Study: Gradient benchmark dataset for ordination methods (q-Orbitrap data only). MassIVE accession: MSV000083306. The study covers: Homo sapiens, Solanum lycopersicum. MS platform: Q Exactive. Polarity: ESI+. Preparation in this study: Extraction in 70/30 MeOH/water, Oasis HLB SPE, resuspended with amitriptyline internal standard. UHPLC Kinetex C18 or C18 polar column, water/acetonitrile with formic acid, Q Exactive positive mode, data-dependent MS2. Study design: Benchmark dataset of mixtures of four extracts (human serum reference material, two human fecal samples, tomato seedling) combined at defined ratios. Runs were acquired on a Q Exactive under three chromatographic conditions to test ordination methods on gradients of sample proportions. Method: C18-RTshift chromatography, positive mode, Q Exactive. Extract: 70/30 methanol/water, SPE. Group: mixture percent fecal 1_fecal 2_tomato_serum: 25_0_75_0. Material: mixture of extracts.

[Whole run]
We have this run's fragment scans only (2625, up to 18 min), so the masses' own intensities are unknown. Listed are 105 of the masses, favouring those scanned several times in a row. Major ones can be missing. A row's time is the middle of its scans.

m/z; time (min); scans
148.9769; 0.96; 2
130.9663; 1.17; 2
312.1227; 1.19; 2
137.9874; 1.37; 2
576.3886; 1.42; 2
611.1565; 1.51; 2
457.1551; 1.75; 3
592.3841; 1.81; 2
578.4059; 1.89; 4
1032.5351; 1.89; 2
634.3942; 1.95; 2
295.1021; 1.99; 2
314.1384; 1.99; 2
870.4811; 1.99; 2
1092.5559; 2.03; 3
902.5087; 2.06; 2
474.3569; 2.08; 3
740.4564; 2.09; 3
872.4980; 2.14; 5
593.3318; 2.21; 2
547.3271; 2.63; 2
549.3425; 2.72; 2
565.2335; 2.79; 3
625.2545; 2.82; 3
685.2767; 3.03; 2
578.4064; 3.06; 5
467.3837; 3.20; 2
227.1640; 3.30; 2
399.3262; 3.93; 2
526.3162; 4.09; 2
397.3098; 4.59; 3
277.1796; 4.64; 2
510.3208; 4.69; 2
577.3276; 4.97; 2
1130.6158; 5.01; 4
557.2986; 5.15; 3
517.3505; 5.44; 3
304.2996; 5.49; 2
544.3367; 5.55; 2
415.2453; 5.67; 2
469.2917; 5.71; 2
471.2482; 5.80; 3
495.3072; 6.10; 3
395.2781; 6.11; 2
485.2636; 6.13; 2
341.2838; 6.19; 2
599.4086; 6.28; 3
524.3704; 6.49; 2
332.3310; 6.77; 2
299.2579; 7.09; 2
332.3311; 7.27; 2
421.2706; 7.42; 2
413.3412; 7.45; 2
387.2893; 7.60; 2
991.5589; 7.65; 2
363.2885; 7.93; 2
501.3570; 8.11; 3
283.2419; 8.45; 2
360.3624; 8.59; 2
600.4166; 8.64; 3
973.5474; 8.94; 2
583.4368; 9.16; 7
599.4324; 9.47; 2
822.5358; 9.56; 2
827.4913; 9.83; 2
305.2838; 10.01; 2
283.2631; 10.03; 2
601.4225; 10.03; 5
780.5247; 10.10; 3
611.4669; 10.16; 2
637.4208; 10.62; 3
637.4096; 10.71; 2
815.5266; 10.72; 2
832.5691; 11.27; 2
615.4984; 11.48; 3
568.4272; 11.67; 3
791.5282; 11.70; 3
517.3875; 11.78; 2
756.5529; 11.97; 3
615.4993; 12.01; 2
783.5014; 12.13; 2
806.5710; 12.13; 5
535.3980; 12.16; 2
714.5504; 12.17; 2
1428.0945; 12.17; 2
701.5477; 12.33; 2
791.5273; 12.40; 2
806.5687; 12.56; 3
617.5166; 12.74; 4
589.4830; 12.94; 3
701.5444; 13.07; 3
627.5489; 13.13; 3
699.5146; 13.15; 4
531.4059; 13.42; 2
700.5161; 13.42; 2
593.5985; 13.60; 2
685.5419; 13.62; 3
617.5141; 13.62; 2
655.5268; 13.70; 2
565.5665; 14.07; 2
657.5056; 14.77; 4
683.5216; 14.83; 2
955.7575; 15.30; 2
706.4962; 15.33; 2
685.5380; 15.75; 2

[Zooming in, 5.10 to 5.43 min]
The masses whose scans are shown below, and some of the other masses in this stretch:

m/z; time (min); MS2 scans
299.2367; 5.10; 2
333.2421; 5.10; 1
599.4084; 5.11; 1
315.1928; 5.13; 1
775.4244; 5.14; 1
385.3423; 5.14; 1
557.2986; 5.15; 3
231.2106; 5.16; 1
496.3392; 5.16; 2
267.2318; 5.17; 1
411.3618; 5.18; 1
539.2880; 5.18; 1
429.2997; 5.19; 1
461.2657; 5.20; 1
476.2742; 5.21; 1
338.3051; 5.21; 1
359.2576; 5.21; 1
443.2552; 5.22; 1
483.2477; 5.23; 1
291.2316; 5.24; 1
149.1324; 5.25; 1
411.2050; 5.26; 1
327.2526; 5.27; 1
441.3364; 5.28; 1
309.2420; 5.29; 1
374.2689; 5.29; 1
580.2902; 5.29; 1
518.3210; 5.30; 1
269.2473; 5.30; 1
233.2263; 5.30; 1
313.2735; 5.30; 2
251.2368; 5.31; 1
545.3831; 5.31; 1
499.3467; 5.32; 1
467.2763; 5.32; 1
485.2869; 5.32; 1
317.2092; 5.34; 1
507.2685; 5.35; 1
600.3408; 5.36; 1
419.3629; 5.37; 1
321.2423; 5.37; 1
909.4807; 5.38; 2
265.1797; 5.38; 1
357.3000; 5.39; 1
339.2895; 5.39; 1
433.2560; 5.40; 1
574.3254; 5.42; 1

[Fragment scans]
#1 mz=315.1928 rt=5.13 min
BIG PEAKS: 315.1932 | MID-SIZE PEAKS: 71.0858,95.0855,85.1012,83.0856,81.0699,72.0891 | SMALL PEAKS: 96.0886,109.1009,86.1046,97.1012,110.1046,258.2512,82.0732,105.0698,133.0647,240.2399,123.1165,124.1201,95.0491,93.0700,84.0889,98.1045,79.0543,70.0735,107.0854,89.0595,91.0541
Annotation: Ion formula probably C18H28NaO3+. This ion alone may not settle the call.
Peaks: 315.1932 C18H28NaO3+ (precursor); 133.0647 C9H9O+; 109.1009 C8H13+; 107.0854 C8H11+; 105.0698 C8H9+; 97.1012 C7H13+; 95.0855 C7H11+; 95.0491 C6H7O+; 93.0700 C7H9+; 91.0541 C7H7+; 85.1012 C6H13+; 83.0856 C6H11+; 81.0699 C6H9+; 79.0543 C6H7+; 71.0858 C5H11+

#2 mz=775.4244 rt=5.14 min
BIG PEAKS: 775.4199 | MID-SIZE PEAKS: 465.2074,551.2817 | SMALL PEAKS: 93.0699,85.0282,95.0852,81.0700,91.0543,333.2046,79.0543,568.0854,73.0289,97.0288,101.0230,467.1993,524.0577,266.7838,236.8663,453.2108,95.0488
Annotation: Ion formula probably C40H64NaO13+.
Peaks: 775.4199 C40H64NaO13+ (precursor); 551.2817 C27H44NaO10+; 453.2108 C23H33O9+; 333.2046 C20H29O4+; 101.0230 C4H5O3+; 97.0288 C5H5O2+; 95.0852 C7H11+; 95.0488 C6H7O+; 93.0699 C7H9+; 91.0543 C7H7+; 85.0282 C4H5O2+; 81.0700 C6H9+; 79.0543 C6H7+; 73.0289 C3H5O2+

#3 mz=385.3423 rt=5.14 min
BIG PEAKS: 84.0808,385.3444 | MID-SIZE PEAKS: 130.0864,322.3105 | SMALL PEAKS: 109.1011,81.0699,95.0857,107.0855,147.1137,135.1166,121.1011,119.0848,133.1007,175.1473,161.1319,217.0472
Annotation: C22H45N2O3+; most likely C22H44N2O3 as [M+H]+. No structure assigned.
Structure candidates for C22H44N2O3 [M+H]+, most likely first: 2-amino-6-(hexadecanoylamino)hexanoic acid, CCCCCCCCCCCCCCCC(=O)NCCCCC(N)C(=O)O, p=18%; Lys-C16:0, CCCCCCCCCCCCCCCC(=O)NC(CCCCN)C(=O)O, p=12%; not listed, p=70%
Peaks: 385.3444 C22H45N2O3+ (precursor); 322.3105 C21H40NO+ (CH5NO2 lost); 130.0864 C6H12NO2+; 109.1011 C8H13+; 107.0855 C8H11+; 95.0857 C7H11+; 84.0808 C5H10N+; 81.0699 C6H9+

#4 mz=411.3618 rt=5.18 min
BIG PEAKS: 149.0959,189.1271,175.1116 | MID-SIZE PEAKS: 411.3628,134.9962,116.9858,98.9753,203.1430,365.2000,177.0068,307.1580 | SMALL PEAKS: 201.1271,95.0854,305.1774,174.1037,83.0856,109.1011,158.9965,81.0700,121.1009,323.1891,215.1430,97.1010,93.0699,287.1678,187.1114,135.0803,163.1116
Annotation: Tentatively CC(C)=CCCC(C)CCCC(C)=CCCC1(C)CCc2cc(C)c(C)c(C)c2O1 or a related isomer (C29H46O, [M+H]+).
Structure candidates, most likely first: CC(C)=CCCC(C)CCCC(C)=CCCC1(C)CCc2cc(C)c(C)c(C)c2O1 as [M+H]+, p=9%; CC(C)=CCCC(C)CCCC(C)CCCC1(C)CCc2c(C)c(O)c(C)c(C)c2O1 as [M+H-H2O]+, p=6%; CC(C)=CCCC(C)CCCC(C)=CCCC1(C)CCc2c(C)cc(C)c(C)c2O1 as [M+H]+ (in silico), p=3%; not listed, p=82%
Peaks: 411.3628 C29H47O+ (precursor); 203.1430 C14H19O+; 201.1271 C14H17O+; 189.1271 C13H17O+; 175.1116 C12H15O+; 149.0959 C10H13O+; 109.1011 C8H13+; 95.0854 C7H11+; 83.0856 C6H11+; 81.0700 C6H9+

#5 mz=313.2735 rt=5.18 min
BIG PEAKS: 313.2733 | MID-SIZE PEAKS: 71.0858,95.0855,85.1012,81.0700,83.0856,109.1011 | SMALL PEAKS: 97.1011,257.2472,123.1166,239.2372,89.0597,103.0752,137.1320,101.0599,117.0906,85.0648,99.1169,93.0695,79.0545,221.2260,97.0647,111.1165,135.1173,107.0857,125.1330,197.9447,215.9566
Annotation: Ion formula C19H37O3+; adduct and structure open.
Peaks: 313.2733 C19H37O3+ (precursor); 257.2472 C16H33O2+ (C3H4O lost); 239.2372 C16H31O+ (C3H6O2 lost); 137.1320 C10H17+; 109.1011 C8H13+; 103.0752 C5H11O2+; 101.0599 C5H9O2+; 97.1011 C7H13+; 95.0855 C7H11+; 85.1012 C6H13+; 83.0856 C6H11+; 81.0700 C6H9+; 71.0858 C5H11+

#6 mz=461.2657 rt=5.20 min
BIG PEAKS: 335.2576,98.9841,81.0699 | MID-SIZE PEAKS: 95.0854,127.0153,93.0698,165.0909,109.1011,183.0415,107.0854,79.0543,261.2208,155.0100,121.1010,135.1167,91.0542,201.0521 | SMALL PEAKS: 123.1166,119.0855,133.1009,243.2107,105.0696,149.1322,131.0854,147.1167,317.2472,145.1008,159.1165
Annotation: Tentatively CCC=CCC=CCC=CCCCCCCCC(=O)OCC(O)COP(=O)(O)OCC or a related isomer (C23H41O7P, [M+H]+).
Structure candidates for C23H41O7P [M+H]+, most likely first: CCC=CCC=CCC=CCCCCCCCC(=O)OCC(O)COP(=O)(O)OCC, p=25%; CCC=CCC=CCC=CCCCCCCCC(=O)OC(CO)COP(=O)(O)OCC (in silico), p=4%; not listed, p=71%
Peaks: 335.2576 C21H35O3+; 317.2472 C21H33O2+; 261.2208 C18H29O+; 243.2107 C18H27+; 201.0521 C5H14O6P+; 183.0415 C5H12O5P+; 165.0909 C10H13O2+; 159.1165 C12H15+; 155.0100 C3H8O5P+; 149.1322 C11H17+; 145.1008 C11H13+; 131.0854 C10H11+; 127.0153 C2H8O4P+; 119.0855 C9H11+; 109.1011 C8H13+; 107.0854 C8H11+; 105.0696 C8H9+; 98.9841 H4O4P+; 95.0854 C7H11+; 93.0698 C7H9+; 91.0542 C7H7+; 81.0699 C6H9+; 79.0543 C6H7+

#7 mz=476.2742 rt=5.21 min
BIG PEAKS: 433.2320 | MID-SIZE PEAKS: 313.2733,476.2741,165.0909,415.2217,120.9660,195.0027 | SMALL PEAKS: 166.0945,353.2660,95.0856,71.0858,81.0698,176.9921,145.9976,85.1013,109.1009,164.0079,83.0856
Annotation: C21H44NNaO7P+; most likely C21H44NO7P as [M+Na]+. No structure assigned. Class: Glycerophospholipids.
Peaks: 476.2741 C21H44NNaO7P+ (precursor); 433.2320 C19H39NaO7P+ (C2H5N lost); 415.2217 C19H37NaO6P+ (C2H7NO lost); 313.2733 C19H37O3+; 195.0027 C3H9NaO6P+; 165.0909 C10H13O2+

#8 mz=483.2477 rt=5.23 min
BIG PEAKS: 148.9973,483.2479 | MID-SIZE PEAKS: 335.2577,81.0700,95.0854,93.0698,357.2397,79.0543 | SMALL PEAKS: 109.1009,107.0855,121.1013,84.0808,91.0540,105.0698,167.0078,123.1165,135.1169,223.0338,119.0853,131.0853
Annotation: Comes out with scan 6, and together they fit one molecule, C23H41O7P, as [M+H]+ there and [M+Na]+ here. The ion is then C23H41NaO7P+.
Structure candidates for C23H41O7P [M+Na]+, most likely first: CCC=CCC=CCC=CCCCCCCCC(=O)OCC(O)COP(=O)(O)OCC, p=47%; not listed, p=53%
Peaks: 483.2479 C23H41NaO7P+ (precursor); 335.2577 C21H35O3+; 148.9973 C2H7NaO4P+; 109.1009 C8H13+; 107.0855 C8H11+; 95.0854 C7H11+; 93.0698 C7H9+; 81.0700 C6H9+; 79.0543 C6H7+

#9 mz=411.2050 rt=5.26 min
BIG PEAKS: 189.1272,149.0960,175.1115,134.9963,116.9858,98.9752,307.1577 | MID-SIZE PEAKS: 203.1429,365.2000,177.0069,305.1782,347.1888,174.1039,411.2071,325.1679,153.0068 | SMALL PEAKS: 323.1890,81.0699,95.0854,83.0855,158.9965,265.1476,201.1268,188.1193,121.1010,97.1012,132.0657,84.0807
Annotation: Mass differences fit CH2O2 to 365.2000, CH2O2 + H2O to 347.1888. Fragments with one fitting formula: 149.0960 C10H13O+, 95.0854 C7H11+, 83.0855 C6H11+, 81.0699 C6H9+.

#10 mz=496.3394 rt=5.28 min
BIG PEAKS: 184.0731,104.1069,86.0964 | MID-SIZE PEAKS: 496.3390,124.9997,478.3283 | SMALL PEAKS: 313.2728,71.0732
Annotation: LPC 16:0, C24H50NO7P, [M+H]+; lysophosphatidylcholine by its class-specific fragments.
Peaks: 496.3390 C24H51NO7P+ (precursor); 478.3283 C24H49NO6P+ (H2O lost); 184.0731 C5H15NO4P+; 124.9997 C2H6O4P+; 104.1069 C5H14NO+; 86.0964 C5H12N+

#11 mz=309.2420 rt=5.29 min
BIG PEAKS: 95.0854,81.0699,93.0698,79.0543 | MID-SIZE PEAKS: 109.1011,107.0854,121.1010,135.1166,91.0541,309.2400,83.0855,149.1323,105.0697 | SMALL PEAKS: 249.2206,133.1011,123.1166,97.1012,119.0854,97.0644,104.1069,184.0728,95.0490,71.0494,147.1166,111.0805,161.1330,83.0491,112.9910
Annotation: Level 3: related to the [M+H-H2O]+ ion of Avocadene 1-acetate, C=CCCCCCCCCCCCC(O)CC(O)COC(C)=O, with -H2 (-2.0157 Da). 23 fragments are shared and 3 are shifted. That gives C19H33O3+. The link is tentative.
Peaks: 309.2400 C19H33O3+ (precursor); 249.2206 C17H29O+ (C2H4O2 lost); 161.1330 C12H17+; 149.1323 C11H17+; 119.0854 C9H11+; 111.0805 C7H11O+; 109.1011 C8H13+; 107.0854 C8H11+; 105.0697 C8H9+; 97.1012 C7H13+; 97.0644 C6H9O+; 95.0854 C7H11+; 95.0490 C6H7O+; 93.0698 C7H9+; 91.0541 C7H7+; 83.0855 C6H11+; 83.0491 C5H7O+; 81.0699 C6H9+; 79.0543 C6H7+; 71.0494 C4H7O+

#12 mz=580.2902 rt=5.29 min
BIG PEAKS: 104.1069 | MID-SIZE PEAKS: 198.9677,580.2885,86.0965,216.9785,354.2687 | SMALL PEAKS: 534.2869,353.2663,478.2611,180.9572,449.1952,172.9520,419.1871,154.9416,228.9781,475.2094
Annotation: Fragments with one fitting formula: 104.1069 C5H14NO+, 86.0965 C5H12N+.

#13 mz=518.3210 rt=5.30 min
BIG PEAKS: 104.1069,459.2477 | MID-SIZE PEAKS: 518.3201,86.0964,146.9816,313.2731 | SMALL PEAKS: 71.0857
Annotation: [M+Na]+ of LPC 16:0, C24H50NO7P; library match, given at the level the spectrum supports.
Peaks: 518.3201 C24H50NNaO7P+ (precursor); 459.2477 C21H41NaO7P+ (C3H9N lost); 313.2731 C19H37O3+; 146.9816 C2H5NaO4P+; 104.1069 C5H14NO+; 86.0964 C5H12N+

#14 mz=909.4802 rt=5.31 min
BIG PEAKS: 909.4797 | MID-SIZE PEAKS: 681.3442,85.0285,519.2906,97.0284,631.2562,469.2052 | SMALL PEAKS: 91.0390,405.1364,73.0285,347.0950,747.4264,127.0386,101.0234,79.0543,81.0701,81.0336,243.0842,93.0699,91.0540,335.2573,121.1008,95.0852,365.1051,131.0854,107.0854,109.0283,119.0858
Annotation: C45H74NaO17+; most likely C45H74O17 as [M+Na]+. No structure assigned.
Peaks: 909.4797 C45H74NaO17+ (precursor); 747.4264 C39H64NaO12+; 681.3442 C33H54NaO13+; 631.2562 C27H44NaO15+; 519.2906 C27H44NaO8+; 405.1364 C15H26NaO11+; 365.1051 C12H22NaO11+; 347.0950 C12H20NaO10+; 335.2573 C21H35O3+; 243.0842 C9H16NaO6+; 131.0854 C10H11+; 127.0386 C6H7O3+; 119.0858 C9H11+; 109.0283 C6H5O2+; 107.0854 C8H11+; 101.0234 C4H5O3+; 97.0284 C5H5O2+; 95.0852 C7H11+; 93.0699 C7H9+; 91.0540 C7H7+; 91.0390 C3H7O3+; 85.0285 C4H5O2+; 81.0701 C6H9+; 81.0336 C5H5O+; 79.0543 C6H7+; 73.0285 C3H5O2+

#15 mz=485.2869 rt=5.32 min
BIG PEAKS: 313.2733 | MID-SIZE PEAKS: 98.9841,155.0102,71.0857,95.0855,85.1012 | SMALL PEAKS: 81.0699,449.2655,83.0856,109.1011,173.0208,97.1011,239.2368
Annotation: C22H45O9P, [M+H]+: LPG 16:0 or an isomer (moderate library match).
Peaks: 449.2655 C22H42O7P+ (2 H2O lost); 313.2733 C19H37O3+; 239.2368 C16H31O+; 173.0208 C3H10O6P+; 155.0102 C3H8O5P+; 109.1011 C8H13+

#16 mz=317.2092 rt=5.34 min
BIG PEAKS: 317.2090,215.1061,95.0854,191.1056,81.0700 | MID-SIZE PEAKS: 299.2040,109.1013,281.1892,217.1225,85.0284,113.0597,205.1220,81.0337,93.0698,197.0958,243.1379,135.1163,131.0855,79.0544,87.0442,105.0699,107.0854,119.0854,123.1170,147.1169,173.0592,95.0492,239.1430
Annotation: Fragments with one fitting formula: 131.0855 C10H11+, 119.0854 C9H11+, 113.0597 C6H9O2+, 109.1013 C8H13+, 107.0854 C8H11+, 105.0699 C8H9+, 95.0854 C7H11+, 95.0492 C6H7O+, 93.0698 C7H9+, 87.0442 C4H7O2+, 85.0284 C4H5O2+, 81.0700 C6H9+, 81.0337 C5H5O+, 79.0544 C6H7+.

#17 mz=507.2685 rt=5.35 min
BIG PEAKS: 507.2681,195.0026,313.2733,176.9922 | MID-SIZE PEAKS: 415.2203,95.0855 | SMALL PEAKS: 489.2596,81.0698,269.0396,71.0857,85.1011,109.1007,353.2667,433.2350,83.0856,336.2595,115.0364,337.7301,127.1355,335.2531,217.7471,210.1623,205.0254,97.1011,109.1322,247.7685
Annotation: Appears at about the same time as scan 15, and together they fit one molecule, C22H45O9P, as [M+H]+ there and [M+Na]+ here. [M+Na]+ of LPG 16:0, C22H45O9P.
Peaks: 507.2681 C22H45NaO9P+ (precursor); 489.2596 C22H43NaO8P+ (H2O lost); 433.2350 C21H38O7P+; 415.2203 C19H37NaO6P+ (C3H8O3 lost); 353.2667 C19H38NaO4+; 313.2733 C19H37O3+; 269.0396 C6H15NaO8P+; 195.0026 C3H9NaO6P+; 176.9922 C3H7NaO5P+; 109.1007 C8H13+; 95.0855 C7H11+; 85.1011 C6H13+; 83.0856 C6H11+; 81.0698 C6H9+; 71.0857 C5H11+

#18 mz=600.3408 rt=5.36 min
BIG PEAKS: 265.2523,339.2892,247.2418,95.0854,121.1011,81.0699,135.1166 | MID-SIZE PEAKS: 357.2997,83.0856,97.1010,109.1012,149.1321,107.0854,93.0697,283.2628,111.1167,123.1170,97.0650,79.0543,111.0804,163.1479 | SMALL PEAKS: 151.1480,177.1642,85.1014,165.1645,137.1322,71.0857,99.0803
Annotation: Tentatively the lipid SQMG 18:1 (C27H50O11S, [M+NH4]+).
Peaks: 357.2997 C21H41O4+; 339.2892 C21H39O3+; 283.2628 C18H35O2+; 265.2523 C18H33O+; 247.2418 C18H31+; 177.1642 C13H21+; 165.1645 C12H21+; 163.1479 C12H19+; 151.1480 C11H19+; 149.1321 C11H17+; 137.1322 C10H17+; 111.1167 C8H15+; 111.0804 C7H11O+; 109.1012 C8H13+; 107.0854 C8H11+; 99.0803 C6H11O+; 97.1010 C7H13+; 97.0650 C6H9O+; 95.0854 C7H11+; 93.0697 C7H9+; 85.1014 C6H13+; 83.0856 C6H11+; 81.0699 C6H9+; 79.0543 C6H7+; 71.0857 C5H11+

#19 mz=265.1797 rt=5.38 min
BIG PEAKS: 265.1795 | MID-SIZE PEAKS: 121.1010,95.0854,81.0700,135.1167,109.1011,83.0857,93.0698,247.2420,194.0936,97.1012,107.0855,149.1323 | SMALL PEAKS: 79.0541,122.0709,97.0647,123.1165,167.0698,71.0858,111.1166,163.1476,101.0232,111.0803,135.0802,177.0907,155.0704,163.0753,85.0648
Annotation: C16H25O3+; most likely C16H24O3 as [M+H]+. No structure assigned.
Structure candidates for C16H24O3 [M+H]+, most likely first: Fusolanone A, CCC(C)CC(C)C=C(C)c1cc(=O)cc(OC)o1, p=24%; not listed, p=76%
Peaks: 265.1795 C16H25O3+ (precursor); 194.0936 C11H14O3+•; 177.0907 C11H13O2+ (C5H12O lost); 167.0698 C9H11O3+ (C7H14 lost); 163.1476 C12H19+; 163.0753 C10H11O2+; 155.0704 C8H11O3+; 149.1323 C11H17+; 135.0802 C9H11O+; 111.1166 C8H15+; 111.0803 C7H11O+; 109.1011 C8H13+; 107.0855 C8H11+; 101.0232 C4H5O3+; 97.1012 C7H13+; 97.0647 C6H9O+; 95.0854 C7H11+; 93.0698 C7H9+; 85.0648 C5H9O+; 83.0857 C6H11+; 81.0700 C6H9+; 79.0541 C6H7+; 71.0858 C5H11+

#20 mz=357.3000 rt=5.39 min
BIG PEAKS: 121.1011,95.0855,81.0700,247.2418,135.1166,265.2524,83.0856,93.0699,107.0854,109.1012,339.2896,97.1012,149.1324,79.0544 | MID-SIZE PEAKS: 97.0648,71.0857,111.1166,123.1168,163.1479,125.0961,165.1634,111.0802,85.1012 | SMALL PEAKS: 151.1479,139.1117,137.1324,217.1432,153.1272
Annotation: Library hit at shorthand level: MG 18:1 | C21H40O4 | [M+H]+. The chain is known only by its carbons and double bonds.
Peaks: 339.2896 C21H39O3+ (H2O lost); 265.2524 C18H33O+ (C3H8O3 lost); 247.2418 C18H31+; 165.1634 C12H21+; 163.1479 C12H19+; 151.1479 C11H19+; 149.1324 C11H17+; 139.1117 C9H15O+; 137.1324 C10H17+; 125.0961 C8H13O+; 111.1166 C8H15+; 111.0802 C7H11O+; 109.1012 C8H13+; 107.0854 C8H11+; 97.1012 C7H13+; 97.0648 C6H9O+; 95.0855 C7H11+; 93.0699 C7H9+; 85.1012 C6H13+; 83.0856 C6H11+; 81.0700 C6H9+; 79.0544 C6H7+

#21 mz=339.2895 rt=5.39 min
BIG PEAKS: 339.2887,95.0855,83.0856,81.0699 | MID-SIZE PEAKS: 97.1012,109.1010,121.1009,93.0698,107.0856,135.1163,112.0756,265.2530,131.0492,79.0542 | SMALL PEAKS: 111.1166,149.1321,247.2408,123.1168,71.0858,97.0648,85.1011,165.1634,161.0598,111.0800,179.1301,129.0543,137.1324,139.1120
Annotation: Ion formula C21H39O3+; adduct and structure open.
Peaks: 339.2887 C21H39O3+ (precursor); 265.2530 C18H33O+ (C3H6O2 lost); 165.1634 C12H21+; 149.1321 C11H17+; 139.1120 C9H15O+; 137.1324 C10H17+; 129.0543 C6H9O3+; 111.1166 C8H15+; 111.0800 C7H11O+; 109.1010 C8H13+; 107.0856 C8H11+; 97.1012 C7H13+; 97.0648 C6H9O+; 95.0855 C7H11+; 93.0698 C7H9+; 85.1011 C6H13+; 83.0856 C6H11+; 81.0699 C6H9+; 79.0542 C6H7+; 71.0858 C5H11+

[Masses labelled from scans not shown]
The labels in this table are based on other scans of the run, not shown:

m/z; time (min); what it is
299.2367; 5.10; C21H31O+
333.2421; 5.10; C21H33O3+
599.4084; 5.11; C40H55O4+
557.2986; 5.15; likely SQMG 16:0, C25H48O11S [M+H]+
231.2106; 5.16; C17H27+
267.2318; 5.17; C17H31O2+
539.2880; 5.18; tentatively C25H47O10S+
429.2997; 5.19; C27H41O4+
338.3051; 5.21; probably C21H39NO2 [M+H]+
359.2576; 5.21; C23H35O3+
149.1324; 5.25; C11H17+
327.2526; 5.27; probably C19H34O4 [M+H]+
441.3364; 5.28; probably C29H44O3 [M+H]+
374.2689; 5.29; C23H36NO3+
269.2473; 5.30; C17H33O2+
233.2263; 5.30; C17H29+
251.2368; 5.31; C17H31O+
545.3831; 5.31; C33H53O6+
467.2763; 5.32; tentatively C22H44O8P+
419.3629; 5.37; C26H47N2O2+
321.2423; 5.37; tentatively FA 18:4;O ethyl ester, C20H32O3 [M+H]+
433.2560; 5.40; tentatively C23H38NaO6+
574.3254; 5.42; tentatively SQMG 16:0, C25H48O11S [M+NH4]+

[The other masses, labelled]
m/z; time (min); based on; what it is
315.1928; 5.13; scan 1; tentatively C18H28NaO3+
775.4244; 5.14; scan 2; tentatively C40H64NaO13+
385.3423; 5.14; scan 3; probably C22H44N2O3 [M+H]+
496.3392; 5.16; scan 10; LPC 16:0, C24H50NO7P [M+H]+
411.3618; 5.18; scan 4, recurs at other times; tentatively CC(C)=CCCC(C)CCCC(C)=CCCC1(C)CCc2cc(C)c(C)c(C)c2O1 or an isomer, C29H46O [M+H]+ (perhaps background, or a peak's tail)
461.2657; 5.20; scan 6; tentatively CCC=CCC=CCC=CCCCCCCCC(=O)OCC(O)COP(=O)(O)OCC or an isomer, C23H41O7P [M+H]+
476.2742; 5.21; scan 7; probably C21H44NO7P [M+Na]+
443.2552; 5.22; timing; probably [M+H-H2O]+ of the molecule that gives 461.2657 (tentatively CCC=CCC=CCC=CCCCCCCCC(=O)OCC(O)COP(=O)(O)OCC or an isomer)
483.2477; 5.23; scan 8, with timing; probably [M+Na]+ of the molecule that gives 461.2657 (tentatively CCC=CCC=CCC=CCCCCCCCC(=O)OCC(O)COP(=O)(O)OCC or an isomer)
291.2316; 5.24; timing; probably [M+H-2H2O]+ of the molecule that gives 327.2526 (C19H34O4)
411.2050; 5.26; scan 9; unknown
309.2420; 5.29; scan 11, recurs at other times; C19H33O3+ (perhaps background, or a peak's tail)
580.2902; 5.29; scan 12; unknown
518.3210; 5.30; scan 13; putatively LPC 16:0, C24H50NO7P [M+Na]+
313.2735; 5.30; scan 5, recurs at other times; C19H37O3+ (perhaps background, or a peak's tail)
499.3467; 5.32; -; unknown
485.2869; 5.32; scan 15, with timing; probably [M+H]+ of the molecule that gives 507.2685 (LPG 16:0)
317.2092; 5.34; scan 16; unknown
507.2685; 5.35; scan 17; LPG 16:0, C22H45O9P [M+Na]+
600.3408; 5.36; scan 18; tentatively SQMG 18:1, C27H50O11S [M+NH4]+
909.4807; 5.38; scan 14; probably C45H74O17 [M+Na]+
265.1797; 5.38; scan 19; probably C16H24O3 [M+H]+
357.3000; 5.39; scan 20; putatively MG 18:1, C21H40O4 [M+H]+
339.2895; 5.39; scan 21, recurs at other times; C21H39O3+ (perhaps background, or a peak's tail)

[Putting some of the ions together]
- At 5.20 min, 3 masses probably come from one molecule, tentatively CCC=CCC=CCC=CCCCCCCCC(=O)OCC(O)COP(=O)(O)OCC or an isomer (C23H41O7P): 461.2657 [M+H]+, 483.2477 [M+Na]+ and 443.2552 [M+H-H2O]+.
- At 5.27 min, 2 masses probably come from one molecule, C19H34O4: 327.2526 [M+H]+ and 291.2316 [M+H-2H2O]+.
- At 5.35 min, 2 masses probably come from one molecule, LPG 16:0 (C22H45O9P): 507.2685 [M+Na]+ and 485.2869 [M+H]+.